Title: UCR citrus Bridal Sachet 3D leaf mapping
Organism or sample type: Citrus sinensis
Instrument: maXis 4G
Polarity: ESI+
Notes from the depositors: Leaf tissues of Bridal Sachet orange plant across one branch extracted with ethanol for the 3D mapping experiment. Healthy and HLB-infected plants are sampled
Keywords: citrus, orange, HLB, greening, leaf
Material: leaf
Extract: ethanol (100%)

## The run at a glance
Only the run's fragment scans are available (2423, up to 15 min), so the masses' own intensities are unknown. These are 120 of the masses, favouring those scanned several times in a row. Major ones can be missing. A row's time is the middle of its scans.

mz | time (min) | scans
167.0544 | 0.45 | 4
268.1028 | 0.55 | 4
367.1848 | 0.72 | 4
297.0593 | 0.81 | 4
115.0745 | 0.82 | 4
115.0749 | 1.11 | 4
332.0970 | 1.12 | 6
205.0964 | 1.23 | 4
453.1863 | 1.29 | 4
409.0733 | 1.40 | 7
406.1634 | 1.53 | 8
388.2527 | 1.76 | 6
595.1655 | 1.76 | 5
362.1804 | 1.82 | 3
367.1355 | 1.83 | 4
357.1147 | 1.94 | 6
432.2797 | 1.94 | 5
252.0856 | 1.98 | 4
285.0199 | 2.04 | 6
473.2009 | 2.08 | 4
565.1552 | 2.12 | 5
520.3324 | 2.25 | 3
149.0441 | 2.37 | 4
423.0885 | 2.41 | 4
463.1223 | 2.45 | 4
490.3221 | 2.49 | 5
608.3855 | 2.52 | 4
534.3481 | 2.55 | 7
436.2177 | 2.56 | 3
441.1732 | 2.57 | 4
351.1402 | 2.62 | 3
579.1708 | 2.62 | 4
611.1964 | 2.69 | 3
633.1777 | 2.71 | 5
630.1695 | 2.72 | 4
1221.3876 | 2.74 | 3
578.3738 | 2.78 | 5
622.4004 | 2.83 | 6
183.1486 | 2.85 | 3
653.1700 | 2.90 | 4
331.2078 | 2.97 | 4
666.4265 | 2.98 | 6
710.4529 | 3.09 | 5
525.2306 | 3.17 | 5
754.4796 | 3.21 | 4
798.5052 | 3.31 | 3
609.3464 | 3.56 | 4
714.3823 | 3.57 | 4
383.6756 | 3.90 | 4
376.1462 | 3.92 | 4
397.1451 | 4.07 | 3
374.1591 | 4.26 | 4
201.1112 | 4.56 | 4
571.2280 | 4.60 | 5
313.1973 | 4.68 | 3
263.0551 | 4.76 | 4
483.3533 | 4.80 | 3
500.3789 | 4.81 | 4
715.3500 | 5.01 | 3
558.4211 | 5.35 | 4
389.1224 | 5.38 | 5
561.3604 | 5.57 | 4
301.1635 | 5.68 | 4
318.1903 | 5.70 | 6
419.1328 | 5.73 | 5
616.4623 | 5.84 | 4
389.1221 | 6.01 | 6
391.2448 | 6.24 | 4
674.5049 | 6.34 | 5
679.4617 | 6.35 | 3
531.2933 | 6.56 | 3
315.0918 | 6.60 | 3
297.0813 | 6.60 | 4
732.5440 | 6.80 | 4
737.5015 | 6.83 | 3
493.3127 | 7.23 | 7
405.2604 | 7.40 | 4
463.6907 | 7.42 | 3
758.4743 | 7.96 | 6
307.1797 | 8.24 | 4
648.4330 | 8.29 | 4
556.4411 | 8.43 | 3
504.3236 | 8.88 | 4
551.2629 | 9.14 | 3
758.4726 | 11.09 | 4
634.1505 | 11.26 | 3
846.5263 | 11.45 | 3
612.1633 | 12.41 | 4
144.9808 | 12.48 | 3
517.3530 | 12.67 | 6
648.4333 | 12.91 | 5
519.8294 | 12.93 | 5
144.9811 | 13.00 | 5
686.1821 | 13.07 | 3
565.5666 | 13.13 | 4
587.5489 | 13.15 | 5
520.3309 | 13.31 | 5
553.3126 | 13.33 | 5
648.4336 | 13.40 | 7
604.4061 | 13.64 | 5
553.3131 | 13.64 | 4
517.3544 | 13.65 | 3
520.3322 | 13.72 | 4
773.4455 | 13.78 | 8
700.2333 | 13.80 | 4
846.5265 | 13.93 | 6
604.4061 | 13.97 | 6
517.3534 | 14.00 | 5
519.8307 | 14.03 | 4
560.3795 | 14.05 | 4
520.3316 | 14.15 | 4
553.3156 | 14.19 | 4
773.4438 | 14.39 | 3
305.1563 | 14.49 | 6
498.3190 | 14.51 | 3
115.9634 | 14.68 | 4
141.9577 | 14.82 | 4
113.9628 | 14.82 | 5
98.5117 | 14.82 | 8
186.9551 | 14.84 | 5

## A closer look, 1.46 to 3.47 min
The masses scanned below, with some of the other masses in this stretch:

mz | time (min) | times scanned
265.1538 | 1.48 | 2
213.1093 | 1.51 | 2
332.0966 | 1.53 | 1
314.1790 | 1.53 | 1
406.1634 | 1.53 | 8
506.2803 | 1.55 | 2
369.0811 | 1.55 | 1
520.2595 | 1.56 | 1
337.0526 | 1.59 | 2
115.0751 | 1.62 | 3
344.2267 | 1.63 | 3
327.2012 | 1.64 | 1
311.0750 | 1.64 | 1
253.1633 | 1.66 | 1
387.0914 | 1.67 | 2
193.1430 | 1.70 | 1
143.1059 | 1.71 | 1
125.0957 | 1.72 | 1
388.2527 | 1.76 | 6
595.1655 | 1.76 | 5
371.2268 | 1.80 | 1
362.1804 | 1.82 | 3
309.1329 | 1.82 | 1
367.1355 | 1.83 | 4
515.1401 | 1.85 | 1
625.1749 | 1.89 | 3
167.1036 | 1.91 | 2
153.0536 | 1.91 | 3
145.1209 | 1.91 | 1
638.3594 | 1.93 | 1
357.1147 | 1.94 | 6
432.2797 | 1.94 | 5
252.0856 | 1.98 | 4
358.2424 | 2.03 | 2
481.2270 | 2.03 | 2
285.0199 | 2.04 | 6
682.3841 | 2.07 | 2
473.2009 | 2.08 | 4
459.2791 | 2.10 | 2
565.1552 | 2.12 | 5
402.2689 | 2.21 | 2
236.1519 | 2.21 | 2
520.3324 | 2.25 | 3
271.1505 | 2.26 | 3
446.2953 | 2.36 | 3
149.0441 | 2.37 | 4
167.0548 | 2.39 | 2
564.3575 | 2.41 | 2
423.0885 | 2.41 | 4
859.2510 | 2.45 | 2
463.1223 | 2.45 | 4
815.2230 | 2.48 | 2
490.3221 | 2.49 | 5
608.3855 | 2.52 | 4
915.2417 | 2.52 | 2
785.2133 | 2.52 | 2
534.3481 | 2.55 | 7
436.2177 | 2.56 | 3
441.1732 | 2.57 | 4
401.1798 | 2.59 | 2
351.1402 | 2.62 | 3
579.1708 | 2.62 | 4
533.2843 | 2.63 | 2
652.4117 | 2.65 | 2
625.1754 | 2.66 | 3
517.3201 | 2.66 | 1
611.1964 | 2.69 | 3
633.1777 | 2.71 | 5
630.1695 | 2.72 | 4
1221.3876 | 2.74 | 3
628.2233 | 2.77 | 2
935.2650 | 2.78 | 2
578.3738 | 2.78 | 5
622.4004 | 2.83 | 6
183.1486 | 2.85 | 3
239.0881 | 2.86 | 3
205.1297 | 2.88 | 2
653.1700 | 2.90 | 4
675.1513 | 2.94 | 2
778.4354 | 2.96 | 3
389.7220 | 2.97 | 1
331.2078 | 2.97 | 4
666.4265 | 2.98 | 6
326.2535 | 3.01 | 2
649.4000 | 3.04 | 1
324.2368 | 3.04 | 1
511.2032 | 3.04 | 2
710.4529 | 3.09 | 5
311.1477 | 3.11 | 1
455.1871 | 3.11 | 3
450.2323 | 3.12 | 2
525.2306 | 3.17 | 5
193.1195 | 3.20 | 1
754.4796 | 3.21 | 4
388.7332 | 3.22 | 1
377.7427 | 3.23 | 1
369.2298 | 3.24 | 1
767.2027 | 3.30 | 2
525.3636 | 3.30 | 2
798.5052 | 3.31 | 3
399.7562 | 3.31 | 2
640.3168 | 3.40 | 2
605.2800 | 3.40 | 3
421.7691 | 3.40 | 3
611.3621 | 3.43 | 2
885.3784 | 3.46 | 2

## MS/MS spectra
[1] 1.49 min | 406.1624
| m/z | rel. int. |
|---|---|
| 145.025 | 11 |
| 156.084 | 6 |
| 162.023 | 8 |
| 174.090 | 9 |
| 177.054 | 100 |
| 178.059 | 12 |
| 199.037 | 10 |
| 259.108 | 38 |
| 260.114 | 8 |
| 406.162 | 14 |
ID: Composition C24H24NO5+; not identified further. This scan alone may not settle the call.
Peak assignments: 174.090: C11H12NO+ | 177.054: C10H9O3+ | 199.037: C12H7O3+ | 406.162: C24H24NO5+ (precursor)

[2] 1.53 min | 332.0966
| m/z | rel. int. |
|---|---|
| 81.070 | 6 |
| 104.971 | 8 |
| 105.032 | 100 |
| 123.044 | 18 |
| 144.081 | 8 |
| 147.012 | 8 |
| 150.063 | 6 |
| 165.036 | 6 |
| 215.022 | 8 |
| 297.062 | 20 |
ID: C13H18NO9+; most likely C13H14O9 as [M+NH4]+. No structure assigned. This scan alone may not settle the call.
Peak assignments: 81.070: C6H9+ | 105.032: C7H5O+ | 123.044: C7H7O2+
Ranked candidates for C13H14O9 [M+NH4]+: 2-benzoyloxy-3,4,5-trihydroxyhexanedioic acid, O=C(OC(C(=O)O)C(O)C(O)C(O)C(=O)O)c1ccccc1 0.45 | O=C(OC(C(O)C(=O)O)C(O)C(O)C(=O)O)c1ccccc1 (in silico) 0.04 | something else 0.51

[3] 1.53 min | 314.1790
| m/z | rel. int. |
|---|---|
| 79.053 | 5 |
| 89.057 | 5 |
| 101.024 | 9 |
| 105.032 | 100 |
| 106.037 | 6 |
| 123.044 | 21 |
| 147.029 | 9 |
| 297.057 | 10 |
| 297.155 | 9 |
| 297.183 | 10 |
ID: Candidate ion formulas, none certain: C12H28NO8+, score 0.36. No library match.

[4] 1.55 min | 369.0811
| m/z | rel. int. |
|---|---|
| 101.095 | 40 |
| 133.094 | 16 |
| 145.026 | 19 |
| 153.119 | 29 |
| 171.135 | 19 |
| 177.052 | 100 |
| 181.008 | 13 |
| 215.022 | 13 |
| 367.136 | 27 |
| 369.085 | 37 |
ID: Best ion formula, uncertain: C16H17O10+. This scan alone may not settle the call.

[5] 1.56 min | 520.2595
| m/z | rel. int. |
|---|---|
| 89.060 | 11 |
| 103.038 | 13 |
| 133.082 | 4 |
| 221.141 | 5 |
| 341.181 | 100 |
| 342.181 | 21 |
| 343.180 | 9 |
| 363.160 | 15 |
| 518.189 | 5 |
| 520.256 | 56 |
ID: Best ion formula, uncertain: C20H42NO14+.
Peak assignments: 89.060: C4H9O2+ | 103.038: C4H7O3+ | 341.181: C14H29O9+ loss of C6H13NO5 | 520.256: C20H42NO14+ (precursor)
Ranked candidates for C20H38O14 [M+NH4]+: O=C(O)COCCOCCOCCOCCOCCOCCOC1OC(CO)C(O)C(O)C1O (in silico) 0.16 | something else 0.84

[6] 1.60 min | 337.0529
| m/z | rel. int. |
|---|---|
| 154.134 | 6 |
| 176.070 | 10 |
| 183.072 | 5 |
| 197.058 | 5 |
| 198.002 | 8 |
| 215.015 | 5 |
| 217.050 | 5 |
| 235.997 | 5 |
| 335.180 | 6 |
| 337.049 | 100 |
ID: Appears at about the same time as scan 2, and the two masses fit one molecule, C13H14O9, as [M+NH4]+ there and [M+Na]+ here. The ion is then C13H14NaO9+.

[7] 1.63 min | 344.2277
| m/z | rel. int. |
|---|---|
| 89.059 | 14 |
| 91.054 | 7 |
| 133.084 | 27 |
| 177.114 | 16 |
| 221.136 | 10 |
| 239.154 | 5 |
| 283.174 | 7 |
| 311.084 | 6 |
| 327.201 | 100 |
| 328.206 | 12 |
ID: Likely heptaethylene glycol, OCCOCCOCCOCCOCCOCCOCCO (C14H30O8, [M+NH4]+). Likely class: Organooxygen compounds. This scan alone may not settle the call.
Peak assignments: 89.059: C4H9O2+ (*CCOCCO) | 91.054: C7H7+ | 283.174: C12H27O7+ (*OCCOCCOCCOCCOCCOCCO) | 327.201: C14H31O8+ loss of NH3
Ranked candidates for C14H30O8 [M+NH4]+: heptaethylene glycol, OCCOCCOCCOCCOCCOCCOCCO 0.89 | something else 0.11

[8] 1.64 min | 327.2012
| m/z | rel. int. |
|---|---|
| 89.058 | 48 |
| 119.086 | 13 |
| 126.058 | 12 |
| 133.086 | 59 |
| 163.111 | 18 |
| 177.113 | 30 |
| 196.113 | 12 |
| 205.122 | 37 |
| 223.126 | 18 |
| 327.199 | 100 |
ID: Elutes with scan 7, and the two masses fit one molecule, C14H30O8, as [M+NH4]+ there and [M+H]+ here. [M+H]+ of C14H30O8; best candidate, uncertain: heptaethylene glycol, OCCOCCOCCOCCOCCOCCOCCO.

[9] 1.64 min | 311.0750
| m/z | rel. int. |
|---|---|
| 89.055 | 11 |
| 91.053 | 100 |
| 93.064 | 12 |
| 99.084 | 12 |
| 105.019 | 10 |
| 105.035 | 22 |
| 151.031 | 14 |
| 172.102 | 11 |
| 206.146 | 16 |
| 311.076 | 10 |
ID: C14H15O8+; most likely C14H14O8 as [M+H]+. No structure assigned. This scan alone may not settle the call.
Peak assignments: 91.053: C7H7+ | 105.019: C3H5O4+ | 311.076: C14H15O8+ (precursor)

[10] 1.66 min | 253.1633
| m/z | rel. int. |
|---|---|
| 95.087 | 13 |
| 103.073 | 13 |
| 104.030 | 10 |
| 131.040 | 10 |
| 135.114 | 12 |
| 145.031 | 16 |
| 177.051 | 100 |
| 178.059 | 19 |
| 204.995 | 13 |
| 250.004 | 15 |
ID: By mass alone: 95.087 C7H11+. No confident formula. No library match.

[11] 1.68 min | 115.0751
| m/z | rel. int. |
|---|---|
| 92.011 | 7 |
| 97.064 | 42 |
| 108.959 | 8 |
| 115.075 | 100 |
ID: C6H11O2+; most likely C6H10O2 as [M+H]+. No structure assigned.
Peak assignments: 97.064: C6H9O+ loss of H2O | 115.075: C6H11O2+ (precursor)
Ranked candidates for C6H10O2 [M+H]+: Gamma-Caprolactone, CCC1CCC(=O)O1 0.30 | something else 0.70

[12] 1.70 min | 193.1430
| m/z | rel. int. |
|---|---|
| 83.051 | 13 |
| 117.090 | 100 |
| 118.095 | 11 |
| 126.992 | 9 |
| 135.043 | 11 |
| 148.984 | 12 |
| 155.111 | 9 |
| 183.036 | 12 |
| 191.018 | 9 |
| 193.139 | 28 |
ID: C9H21O4+; most likely C9H20O4 as [M+H]+. No structure assigned. Likely class: Organooxygen compounds. This scan alone may not settle the call.
Peak assignments: 117.090: C6H13O2+ loss of C3H8O2

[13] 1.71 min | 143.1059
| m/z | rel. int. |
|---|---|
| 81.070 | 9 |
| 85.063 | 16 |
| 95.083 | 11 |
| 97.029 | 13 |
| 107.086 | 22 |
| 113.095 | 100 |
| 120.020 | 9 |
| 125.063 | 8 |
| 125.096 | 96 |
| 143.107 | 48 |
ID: C8H15O2+; most likely C8H14O2 as [M+H]+. No structure assigned. This scan alone may not settle the call.
Peak assignments: 81.070: C6H9+ loss of C2H6O2 | 85.063: C5H9O+ loss of C3H6O | 107.086: C8H11+ loss of 2 H2O | 113.095: C7H13O+ loss of CH2O | 125.096: C8H13O+ loss of H2O | 143.107: C8H15O2+ (precursor)
Ranked candidates for C8H14O2 [M+H]+: CCCC1CCCC(=O)O1 0.11 | (4-methyl-7-oxabicyclo[2.2.1]heptan-1-yl)methanol, CC12CCC(CO)(CC1)O2 0.05 | 2-oxabicyclo[3.3.1]nonan-5-ol, OC12CCCC(C1)OCC2 0.03 | something else 0.81

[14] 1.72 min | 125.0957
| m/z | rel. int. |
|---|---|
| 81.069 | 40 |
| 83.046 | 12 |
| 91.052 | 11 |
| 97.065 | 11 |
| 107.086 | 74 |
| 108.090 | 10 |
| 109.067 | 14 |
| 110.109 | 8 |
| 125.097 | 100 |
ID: Composition C8H13O+; not identified further.
Peak assignments: 81.069: C6H9+ loss of C2H4O | 91.052: C7H7+ | 97.065: C6H9O+ loss of C2H4 | 107.086: C8H11+ loss of H2O | 125.097: C8H13O+ (precursor)

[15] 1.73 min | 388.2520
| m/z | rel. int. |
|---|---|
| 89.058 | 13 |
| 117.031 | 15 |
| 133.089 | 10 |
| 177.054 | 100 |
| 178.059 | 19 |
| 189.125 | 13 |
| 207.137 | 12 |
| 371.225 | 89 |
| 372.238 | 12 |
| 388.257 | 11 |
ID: Likely Octaethylene glycol, OCCOCCOCCOCCOCCOCCOCCOCCO (C16H34O9, [M+NH4]+). Likely class: Organooxygen compounds. This scan alone may not settle the call.
Peak assignments: 89.058: C4H9O2+ (*CCOCCO) | 177.054: C10H9O3+ | 189.125: C13H17O+ | 207.137: C13H19O2+ | 371.225: C16H35O9+ loss of NH3 | 388.257: C16H38NO9+ (precursor)
Ranked candidates for C16H34O9 [M+NH4]+: Octaethylene glycol, OCCOCCOCCOCCOCCOCCOCCOCCO 0.84 | something else 0.16

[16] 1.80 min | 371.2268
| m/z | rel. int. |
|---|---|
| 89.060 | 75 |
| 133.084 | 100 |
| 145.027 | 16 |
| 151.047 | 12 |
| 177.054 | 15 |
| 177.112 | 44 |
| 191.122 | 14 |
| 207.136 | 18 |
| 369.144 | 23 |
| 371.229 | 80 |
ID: Comes out with scan 15, and together they fit one molecule, C16H34O9, as [M+NH4]+ there and [M+H]+ here. That would make the ion C16H35O9+.
Peak assignments: 89.060: C4H9O2+ | 133.084: C6H13O3+ | 145.027: C9H5O2+ | 177.054: C10H9O3+ | 177.112: C8H17O4+ loss of C8H18O5 | 207.136: C13H19O2+ | 371.229: C16H35O9+ (precursor)

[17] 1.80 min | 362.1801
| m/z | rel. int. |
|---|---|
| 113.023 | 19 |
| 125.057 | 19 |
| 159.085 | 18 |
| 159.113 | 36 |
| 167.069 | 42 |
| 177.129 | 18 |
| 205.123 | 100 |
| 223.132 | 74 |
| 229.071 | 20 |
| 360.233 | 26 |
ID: Composition C16H28NO8+; not identified further. This scan alone may not settle the call.

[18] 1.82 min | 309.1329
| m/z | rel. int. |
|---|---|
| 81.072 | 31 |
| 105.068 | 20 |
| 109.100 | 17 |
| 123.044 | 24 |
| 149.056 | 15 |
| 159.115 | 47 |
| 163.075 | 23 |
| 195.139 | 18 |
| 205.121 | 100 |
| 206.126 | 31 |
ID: Best ion formula, uncertain: C16H21O6+. Much of the strong signal is not assigned to this ion.

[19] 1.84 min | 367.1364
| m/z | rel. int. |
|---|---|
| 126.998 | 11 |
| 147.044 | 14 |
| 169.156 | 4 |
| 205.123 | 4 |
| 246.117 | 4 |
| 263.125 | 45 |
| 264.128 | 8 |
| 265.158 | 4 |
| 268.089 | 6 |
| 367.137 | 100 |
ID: Best ion formula, uncertain: C16H24NaO8+. This scan alone may not settle the call.
Peak assignments: 126.998: C3H4NaO4+ | 147.044: C9H7O2+ | 205.123: C13H17O2+ loss of C3H7NaO6 | 367.137: C16H24NaO8+ (precursor)

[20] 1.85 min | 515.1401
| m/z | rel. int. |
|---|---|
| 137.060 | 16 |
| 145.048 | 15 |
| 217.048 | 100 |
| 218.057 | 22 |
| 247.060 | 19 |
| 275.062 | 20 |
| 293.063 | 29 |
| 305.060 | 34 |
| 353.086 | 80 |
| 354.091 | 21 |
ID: Composition C22H27O14+; not identified further. This scan alone may not settle the call.
Peak assignments: 137.060: C8H9O2+ | 145.048: C6H9O4+ | 217.048: C12H9O4+ | 247.060: C13H11O5+ | 275.062: C7H15O11+ | 293.063: C14H13O7+ | 353.086: C16H17O9+ loss of C6H10O5

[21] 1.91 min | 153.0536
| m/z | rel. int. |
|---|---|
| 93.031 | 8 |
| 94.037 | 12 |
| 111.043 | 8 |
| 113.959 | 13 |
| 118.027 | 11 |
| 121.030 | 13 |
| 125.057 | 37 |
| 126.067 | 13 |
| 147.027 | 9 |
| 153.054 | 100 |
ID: Best ion formula, uncertain: C8H9O3+.

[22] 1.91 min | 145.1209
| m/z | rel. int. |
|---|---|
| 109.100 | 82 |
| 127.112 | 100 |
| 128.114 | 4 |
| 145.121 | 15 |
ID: Best ion formula, uncertain: C8H17O2+. This scan alone may not settle the call.
Peak assignments: 109.100: C8H13+ loss of 2 H2O | 127.112: C8H15O+ loss of H2O | 145.121: C8H17O2+ (precursor)

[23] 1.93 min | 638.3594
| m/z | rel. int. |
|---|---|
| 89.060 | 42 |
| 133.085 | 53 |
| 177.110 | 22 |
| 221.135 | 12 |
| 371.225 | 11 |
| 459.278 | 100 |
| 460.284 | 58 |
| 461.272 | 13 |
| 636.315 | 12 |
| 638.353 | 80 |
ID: C26H56NO16+; most likely C26H52O16 as [M+NH4]+. No structure assigned. Likely class: Organooxygen compounds. This scan alone may not settle the call.
Peak assignments: 89.060: C4H9O2+ | 133.085: C6H13O3+ | 177.110: C8H17O4+ | 221.135: C10H21O5+ | 371.225: C16H35O9+ | 459.278: C20H43O11+ loss of C6H13NO5 | 461.272: C23H41O9+ | 638.353: C26H56NO16+ (precursor)
Ranked candidates for C26H52O16 [M+NH4]+: OCCOCCOCCOCCOCCOCCOCCOCCOCCOCCOC1OC(CO)C(O)C(O)C1O (in silico) 0.19 | something else 0.81

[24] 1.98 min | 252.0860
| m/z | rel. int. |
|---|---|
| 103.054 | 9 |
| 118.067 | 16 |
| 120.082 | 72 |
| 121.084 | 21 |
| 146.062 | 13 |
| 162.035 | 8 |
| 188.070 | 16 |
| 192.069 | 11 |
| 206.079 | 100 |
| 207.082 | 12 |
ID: C12H14NO5+; most likely C12H13NO5 as [M+H]+. No structure assigned. Likely class: Carboxylic acids and derivatives.
Peak assignments: 103.054: C8H7+ loss of C4H7NO5 | 120.082: C8H10N+ loss of C4H4O5 | 188.070: C11H10NO2+ loss of CH2O2 + H2O | 206.079: C11H12NO3+ loss of CH2O2
Ranked candidates for C12H13NO5 [M+H]+: n-carboxyacetyl-d-phenylalanine, O=C(O)CC(=O)NC(Cc1ccccc1)C(=O)O 0.18 | 2-[(2-methoxy-2-oxoacetyl)amino]-3-phenylpropanoic acid, COC(=O)C(=O)NC(Cc1ccccc1)C(=O)O (in silico) 0.05 | O=C(CO)C(=O)NC(Cc1ccccc1)C(=O)O (in silico) 0.03 | something else 0.74

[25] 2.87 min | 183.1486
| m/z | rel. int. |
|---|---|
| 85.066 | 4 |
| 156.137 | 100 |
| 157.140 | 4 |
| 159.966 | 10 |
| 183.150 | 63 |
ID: C10H19N2O+; most likely C10H18N2O as [M+H]+. No structure assigned.
Peak assignments: 85.066: C5H9O+ loss of C5H10N2 | 156.137: C9H18NO+ loss of HCN | 183.150: C10H19N2O+ (precursor)

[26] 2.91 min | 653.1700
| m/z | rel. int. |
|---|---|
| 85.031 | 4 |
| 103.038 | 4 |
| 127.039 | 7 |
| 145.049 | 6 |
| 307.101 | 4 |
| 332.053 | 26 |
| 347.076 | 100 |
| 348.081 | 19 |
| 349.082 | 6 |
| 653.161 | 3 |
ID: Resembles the [M+H]+ spectrum of Spinacetin 3-gentiobioside (COc1cc(-c2oc3cc(O)c(OC)c(O)c3c(=O)c2OC2OC(COC3OC(CO)C(O)C(O)C3O)C(O)C(O)C2O)ccc1O, m/z 671.1818); the precursor differs by -H2O. That gives C29H33O17+. Treat the relationship as a lead only.
Peak assignments: 127.039: C6H7O3+ | 145.049: C6H9O4+ | 347.076: C17H15O8+

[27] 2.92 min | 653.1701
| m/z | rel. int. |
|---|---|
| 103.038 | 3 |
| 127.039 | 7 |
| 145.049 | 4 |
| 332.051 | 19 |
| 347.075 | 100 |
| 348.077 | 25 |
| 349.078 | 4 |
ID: Composition C29H33O17+; not identified further.
Peak assignments: 127.039: C6H7O3+ | 347.075: C17H15O8+

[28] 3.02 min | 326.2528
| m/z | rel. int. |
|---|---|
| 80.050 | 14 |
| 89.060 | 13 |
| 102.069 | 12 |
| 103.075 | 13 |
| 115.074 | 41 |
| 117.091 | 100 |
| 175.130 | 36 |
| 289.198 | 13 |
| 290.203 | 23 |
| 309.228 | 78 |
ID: Tentatively PPG (5), CC(O)COC(C)COC(C)COC(C)COC(C)CO or a related isomer (C15H32O6, [M+NH4]+).
Peak assignments: 89.060: C4H9O2+ | 103.075: C5H11O2+ | 115.074: C6H11O2+ | 117.091: C6H13O2+ | 309.228: C15H33O6+ loss of NH3
Ranked candidates for C15H32O6 [M+NH4]+: PPG (5), CC(O)COC(C)COC(C)COC(C)COC(C)CO 0.43 | OCCCOCCCOCCCOCCCOCCCO 0.04 | something else 0.53

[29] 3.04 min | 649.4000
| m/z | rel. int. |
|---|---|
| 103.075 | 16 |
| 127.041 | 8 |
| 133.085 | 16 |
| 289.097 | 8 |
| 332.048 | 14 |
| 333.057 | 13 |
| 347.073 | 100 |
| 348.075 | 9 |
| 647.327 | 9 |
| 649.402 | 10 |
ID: Best ion formula, uncertain: C29H61O15+. This ion alone may not settle the call.

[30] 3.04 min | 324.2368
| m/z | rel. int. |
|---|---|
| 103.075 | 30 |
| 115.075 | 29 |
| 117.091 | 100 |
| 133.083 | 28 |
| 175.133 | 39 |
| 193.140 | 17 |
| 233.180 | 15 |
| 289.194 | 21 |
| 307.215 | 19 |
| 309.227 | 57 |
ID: Candidate ion formulas, none certain: C15H34NO6+, score 0.26. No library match.

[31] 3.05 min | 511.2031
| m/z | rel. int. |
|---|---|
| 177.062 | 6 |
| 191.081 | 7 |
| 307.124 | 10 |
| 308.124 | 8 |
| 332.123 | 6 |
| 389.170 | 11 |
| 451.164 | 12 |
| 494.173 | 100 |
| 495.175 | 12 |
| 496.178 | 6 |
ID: Neutral losses: NH3 to 494.173. Candidate ion formulas, none certain: C25H30F3N2O6+, score 0.22; C23H29F2N4O7+, score 0.15. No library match.

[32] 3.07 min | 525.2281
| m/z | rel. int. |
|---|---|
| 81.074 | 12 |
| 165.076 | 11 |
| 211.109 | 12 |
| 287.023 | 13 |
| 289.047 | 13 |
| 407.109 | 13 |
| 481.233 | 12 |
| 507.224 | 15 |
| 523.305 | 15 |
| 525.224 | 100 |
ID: Best ion formula, uncertain: C24H38NaO11+. This scan alone may not settle the call.

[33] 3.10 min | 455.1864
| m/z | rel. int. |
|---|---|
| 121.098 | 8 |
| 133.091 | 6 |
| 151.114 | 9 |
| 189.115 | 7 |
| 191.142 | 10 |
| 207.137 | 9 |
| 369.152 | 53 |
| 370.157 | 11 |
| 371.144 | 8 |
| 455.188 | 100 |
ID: C20H32NaO10+; most likely C20H32O10 as [M+Na]+. No structure assigned. This scan alone may not settle the call.
Peak assignments: 191.142: C13H19O+ | 455.188: C20H32NaO10+ (precursor)

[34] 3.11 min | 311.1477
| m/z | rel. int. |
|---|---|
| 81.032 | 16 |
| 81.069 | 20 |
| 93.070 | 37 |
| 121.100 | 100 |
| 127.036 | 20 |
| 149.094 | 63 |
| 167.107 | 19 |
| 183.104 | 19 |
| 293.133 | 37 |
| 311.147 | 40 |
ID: Best ion formula, uncertain: C16H23O6+. This scan alone may not settle the call.
Peak assignments: 81.032: C5H5O+ | 81.069: C6H9+ | 93.070: C7H9+ | 121.100: C9H13+ loss of C7H10O6 | 149.094: C10H13O+ loss of C6H10O5 | 167.107: C10H15O2+ loss of C6H8O4 | 311.147: C16H23O6+ (precursor)

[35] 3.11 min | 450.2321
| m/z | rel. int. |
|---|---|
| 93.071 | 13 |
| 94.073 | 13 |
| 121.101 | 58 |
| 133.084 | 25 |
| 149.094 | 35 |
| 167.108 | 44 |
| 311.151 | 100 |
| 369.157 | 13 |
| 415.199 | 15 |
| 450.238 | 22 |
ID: Elutes with scan 33, and the two masses fit one molecule, C20H32O10, as [M+Na]+ there and [M+NH4]+ here. The ion is then C20H36NO10+.

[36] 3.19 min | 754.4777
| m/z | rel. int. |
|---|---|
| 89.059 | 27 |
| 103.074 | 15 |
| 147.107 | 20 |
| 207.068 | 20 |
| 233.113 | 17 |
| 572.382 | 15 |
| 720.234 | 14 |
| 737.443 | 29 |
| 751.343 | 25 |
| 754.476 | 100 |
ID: Best ion formula, uncertain: C33H72NO17+. This scan alone may not settle the call.

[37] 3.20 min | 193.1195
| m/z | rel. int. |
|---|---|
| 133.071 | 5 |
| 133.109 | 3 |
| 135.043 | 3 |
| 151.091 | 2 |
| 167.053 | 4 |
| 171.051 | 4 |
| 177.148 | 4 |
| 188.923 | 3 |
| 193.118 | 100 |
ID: Composition C10H18NaO2+; not identified further. This ion alone may not settle the call.

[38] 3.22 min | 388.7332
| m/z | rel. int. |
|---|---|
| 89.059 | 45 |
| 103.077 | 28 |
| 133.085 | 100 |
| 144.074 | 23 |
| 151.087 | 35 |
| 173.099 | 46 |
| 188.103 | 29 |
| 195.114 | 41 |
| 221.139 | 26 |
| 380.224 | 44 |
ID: By mass alone: 103.077 C5H11O2+, 89.059 C4H9O2+. No confident formula. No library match.

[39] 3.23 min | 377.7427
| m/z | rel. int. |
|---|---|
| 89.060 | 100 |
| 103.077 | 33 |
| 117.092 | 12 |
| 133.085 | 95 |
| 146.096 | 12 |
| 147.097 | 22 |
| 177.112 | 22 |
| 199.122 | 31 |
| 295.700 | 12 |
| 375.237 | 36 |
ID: By mass alone: 89.060 C4H9O2+. No confident formula. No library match.

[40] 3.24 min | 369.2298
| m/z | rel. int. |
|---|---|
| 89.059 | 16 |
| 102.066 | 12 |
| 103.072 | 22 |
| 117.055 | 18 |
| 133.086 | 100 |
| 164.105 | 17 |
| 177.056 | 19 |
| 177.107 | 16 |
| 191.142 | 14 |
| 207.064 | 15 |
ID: By mass alone: 89.059 C4H9O2+. No confident formula. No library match.

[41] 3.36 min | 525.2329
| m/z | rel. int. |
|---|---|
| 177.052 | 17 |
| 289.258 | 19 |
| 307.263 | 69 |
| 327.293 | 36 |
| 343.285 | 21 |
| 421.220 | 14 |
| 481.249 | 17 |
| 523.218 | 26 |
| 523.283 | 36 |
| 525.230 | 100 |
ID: Best ion formula, uncertain: C24H38NaO11+. This scan alone may not settle the call.

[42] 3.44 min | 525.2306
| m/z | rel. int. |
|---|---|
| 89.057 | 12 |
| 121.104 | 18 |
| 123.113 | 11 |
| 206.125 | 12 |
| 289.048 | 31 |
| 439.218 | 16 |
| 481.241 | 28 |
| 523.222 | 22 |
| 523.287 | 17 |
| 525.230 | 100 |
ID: Best ion formula, uncertain: C24H38NaO11+. This spectrum alone may not be enough to confirm it.

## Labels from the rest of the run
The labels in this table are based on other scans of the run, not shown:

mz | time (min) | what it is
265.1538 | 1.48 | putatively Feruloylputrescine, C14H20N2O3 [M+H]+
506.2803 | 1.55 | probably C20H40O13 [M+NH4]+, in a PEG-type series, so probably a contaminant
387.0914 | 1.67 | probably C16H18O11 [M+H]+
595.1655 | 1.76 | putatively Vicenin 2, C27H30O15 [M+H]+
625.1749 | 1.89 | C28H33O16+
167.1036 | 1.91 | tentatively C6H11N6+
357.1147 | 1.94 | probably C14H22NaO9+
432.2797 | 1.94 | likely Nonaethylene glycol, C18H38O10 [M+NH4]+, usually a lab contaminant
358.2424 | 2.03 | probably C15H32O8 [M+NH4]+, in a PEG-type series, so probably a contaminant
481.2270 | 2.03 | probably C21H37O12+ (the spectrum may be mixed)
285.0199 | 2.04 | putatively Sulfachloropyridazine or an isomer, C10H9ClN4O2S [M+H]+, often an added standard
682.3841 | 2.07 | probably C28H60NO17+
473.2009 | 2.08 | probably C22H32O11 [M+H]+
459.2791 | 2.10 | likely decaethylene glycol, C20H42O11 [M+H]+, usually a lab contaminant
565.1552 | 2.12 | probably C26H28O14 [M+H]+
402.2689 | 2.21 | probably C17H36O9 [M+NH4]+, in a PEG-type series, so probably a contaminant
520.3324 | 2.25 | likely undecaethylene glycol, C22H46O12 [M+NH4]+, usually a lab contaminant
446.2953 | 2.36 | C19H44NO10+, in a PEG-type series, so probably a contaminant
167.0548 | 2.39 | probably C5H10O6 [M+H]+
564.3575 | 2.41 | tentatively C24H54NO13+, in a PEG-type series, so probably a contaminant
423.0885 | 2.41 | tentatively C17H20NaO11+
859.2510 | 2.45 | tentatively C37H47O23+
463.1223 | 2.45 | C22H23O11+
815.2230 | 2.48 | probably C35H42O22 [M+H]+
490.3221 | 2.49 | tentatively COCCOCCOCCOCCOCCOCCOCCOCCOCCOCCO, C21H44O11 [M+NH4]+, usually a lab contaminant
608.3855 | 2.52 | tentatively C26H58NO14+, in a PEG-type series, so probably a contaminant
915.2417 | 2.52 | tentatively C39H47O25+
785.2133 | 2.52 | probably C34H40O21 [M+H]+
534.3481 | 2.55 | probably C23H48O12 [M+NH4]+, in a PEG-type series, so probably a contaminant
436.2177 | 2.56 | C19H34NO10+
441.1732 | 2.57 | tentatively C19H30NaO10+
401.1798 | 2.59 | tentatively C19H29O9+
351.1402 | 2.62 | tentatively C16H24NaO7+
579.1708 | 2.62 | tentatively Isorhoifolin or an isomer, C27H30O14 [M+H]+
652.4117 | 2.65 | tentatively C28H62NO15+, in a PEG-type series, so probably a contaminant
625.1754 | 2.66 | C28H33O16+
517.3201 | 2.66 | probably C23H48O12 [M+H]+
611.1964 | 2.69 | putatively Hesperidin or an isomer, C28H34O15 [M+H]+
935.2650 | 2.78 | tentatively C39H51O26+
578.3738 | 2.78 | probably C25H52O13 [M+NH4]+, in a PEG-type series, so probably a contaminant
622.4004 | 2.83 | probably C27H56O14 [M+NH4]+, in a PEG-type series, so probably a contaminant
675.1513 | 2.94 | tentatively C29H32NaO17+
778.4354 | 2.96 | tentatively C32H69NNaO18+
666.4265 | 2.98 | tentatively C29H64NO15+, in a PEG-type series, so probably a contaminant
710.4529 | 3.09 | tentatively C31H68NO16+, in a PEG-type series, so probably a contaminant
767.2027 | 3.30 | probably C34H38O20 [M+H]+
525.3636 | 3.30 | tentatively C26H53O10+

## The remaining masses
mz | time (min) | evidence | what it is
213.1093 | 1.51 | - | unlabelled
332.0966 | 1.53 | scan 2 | probably C13H14O9 [M+NH4]+
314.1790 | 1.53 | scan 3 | unlabelled
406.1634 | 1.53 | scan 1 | probably C24H24NO5+
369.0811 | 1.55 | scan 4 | tentatively C16H17O10+
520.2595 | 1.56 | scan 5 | tentatively C20H42NO14+
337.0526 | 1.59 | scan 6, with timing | probably [M+Na]+ of the molecule that gives 332.0966 (C13H14O9)
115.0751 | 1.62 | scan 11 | probably C6H10O2 [M+H]+
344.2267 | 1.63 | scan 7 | likely heptaethylene glycol, C14H30O8 [M+NH4]+, usually a lab contaminant
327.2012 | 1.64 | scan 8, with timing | probably [M+H]+ of the molecule that gives 344.2267 (likely heptaethylene glycol), usually a lab contaminant
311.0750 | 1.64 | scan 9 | probably C14H14O8 [M+H]+
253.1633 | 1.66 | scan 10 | unlabelled
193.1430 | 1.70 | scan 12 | probably C9H20O4 [M+H]+
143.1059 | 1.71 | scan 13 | probably C8H14O2 [M+H]+
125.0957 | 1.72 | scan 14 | C8H13O+
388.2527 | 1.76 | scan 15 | likely Octaethylene glycol, C16H34O9 [M+NH4]+, usually a lab contaminant
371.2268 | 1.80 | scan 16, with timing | probably [M+H]+ of the molecule that gives 388.2527 (likely Octaethylene glycol), usually a lab contaminant
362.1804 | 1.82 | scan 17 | probably C16H28NO8+
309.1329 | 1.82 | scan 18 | tentatively C16H21O6+ (the spectrum may be mixed)
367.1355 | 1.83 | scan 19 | tentatively C16H24NaO8+
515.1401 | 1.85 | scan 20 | probably C22H27O14+
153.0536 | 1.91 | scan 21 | tentatively C8H9O3+
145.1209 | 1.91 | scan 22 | tentatively C8H17O2+
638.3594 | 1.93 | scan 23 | probably C26H52O16 [M+NH4]+
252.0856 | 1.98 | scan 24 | probably C12H13NO5 [M+H]+
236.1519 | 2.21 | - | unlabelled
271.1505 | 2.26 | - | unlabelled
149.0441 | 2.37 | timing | probably [M+H-H2O]+ of the molecule that gives 167.0548 (C5H10O6)
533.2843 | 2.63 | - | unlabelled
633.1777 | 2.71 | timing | probably [M+Na]+ of the molecule that gives 611.1964 (putatively Hesperidin or an isomer)
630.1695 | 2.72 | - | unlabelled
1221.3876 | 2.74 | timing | probably [2M+H]+ of the molecule that gives 611.1964 (putatively Hesperidin or an isomer)
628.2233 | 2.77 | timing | probably [M+NH4]+ of the molecule that gives 611.1964 (putatively Hesperidin or an isomer)
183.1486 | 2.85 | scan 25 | probably C10H18N2O [M+H]+
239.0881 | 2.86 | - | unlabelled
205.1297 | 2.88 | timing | probably [M+Na]+ of the molecule that gives 183.1486 (C10H18N2O)
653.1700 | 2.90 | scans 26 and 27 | C29H33O17+
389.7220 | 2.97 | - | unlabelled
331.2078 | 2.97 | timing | probably [M+Na]+ of the molecule that gives 326.2535 (tentatively PPG (5) or an isomer), usually a lab contaminant
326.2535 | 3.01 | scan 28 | tentatively PPG (5) or an isomer, C15H32O6 [M+NH4]+, usually a lab contaminant
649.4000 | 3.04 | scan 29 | tentatively C29H61O15+
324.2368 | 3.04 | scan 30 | unlabelled
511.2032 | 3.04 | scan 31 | unlabelled
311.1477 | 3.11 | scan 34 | tentatively C16H23O6+
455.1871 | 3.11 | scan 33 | probably C20H32O10 [M+Na]+
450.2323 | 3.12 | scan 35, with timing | probably [M+NH4]+ of the molecule that gives 455.1871 (C20H32O10)
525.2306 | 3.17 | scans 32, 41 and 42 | tentatively C24H38NaO11+
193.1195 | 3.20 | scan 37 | probably C10H18NaO2+
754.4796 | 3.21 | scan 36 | tentatively C33H72NO17+, in a PEG-type series, so probably a contaminant
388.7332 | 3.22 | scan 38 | unlabelled
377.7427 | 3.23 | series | probably an ethoxylated polymer, in a series 44.026 Da apart in neutral mass
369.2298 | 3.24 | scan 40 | unlabelled
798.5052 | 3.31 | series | probably an ethoxylated polymer, in a series 44.026 Da apart in neutral mass
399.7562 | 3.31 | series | probably an ethoxylated polymer, in a series 44.026 Da apart in neutral mass
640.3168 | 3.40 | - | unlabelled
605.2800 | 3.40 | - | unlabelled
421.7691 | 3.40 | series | probably an ethoxylated polymer, in a series 44.026 Da apart in neutral mass
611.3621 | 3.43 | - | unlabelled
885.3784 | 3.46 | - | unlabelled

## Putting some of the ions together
- At 1.53 min, 2 masses probably come from one molecule, C13H14O9: 332.0966 [M+NH4]+ and 337.0526 [M+Na]+.
- At 1.63 min, 2 masses probably come from one molecule, likely heptaethylene glycol (C14H30O8), usually a lab contaminant: 344.2267 [M+NH4]+ and 327.2012 [M+H]+.
- At 1.76 min, 2 masses probably come from one molecule, likely Octaethylene glycol (C16H34O9), usually a lab contaminant: 388.2527 [M+NH4]+ and 371.2268 [M+H]+.
- At 2.39 min, 2 masses probably come from one molecule, C5H10O6: 167.0548 [M+H]+ and 149.0441 [M+H-H2O]+.
- At 2.69 min, 4 masses probably come from one molecule, putatively Hesperidin or an isomer (C28H34O15): 611.1964 [M+H]+, 633.1777 [M+Na]+, 628.2233 [M+NH4]+ and 1221.3876 [2M+H]+.
- At 2.85 min, 2 masses probably come from one molecule, C10H18N2O: 183.1486 [M+H]+ and 205.1297 [M+Na]+.
- At 3.01 min, 2 masses probably come from one molecule, tentatively PPG (5) or an isomer (C15H32O6), usually a lab contaminant: 326.2535 [M+NH4]+ and 331.2078 [M+Na]+.
- At 3.11 min, 2 masses probably come from one molecule, C20H32O10: 455.1871 [M+Na]+ and 450.2323 [M+NH4]+.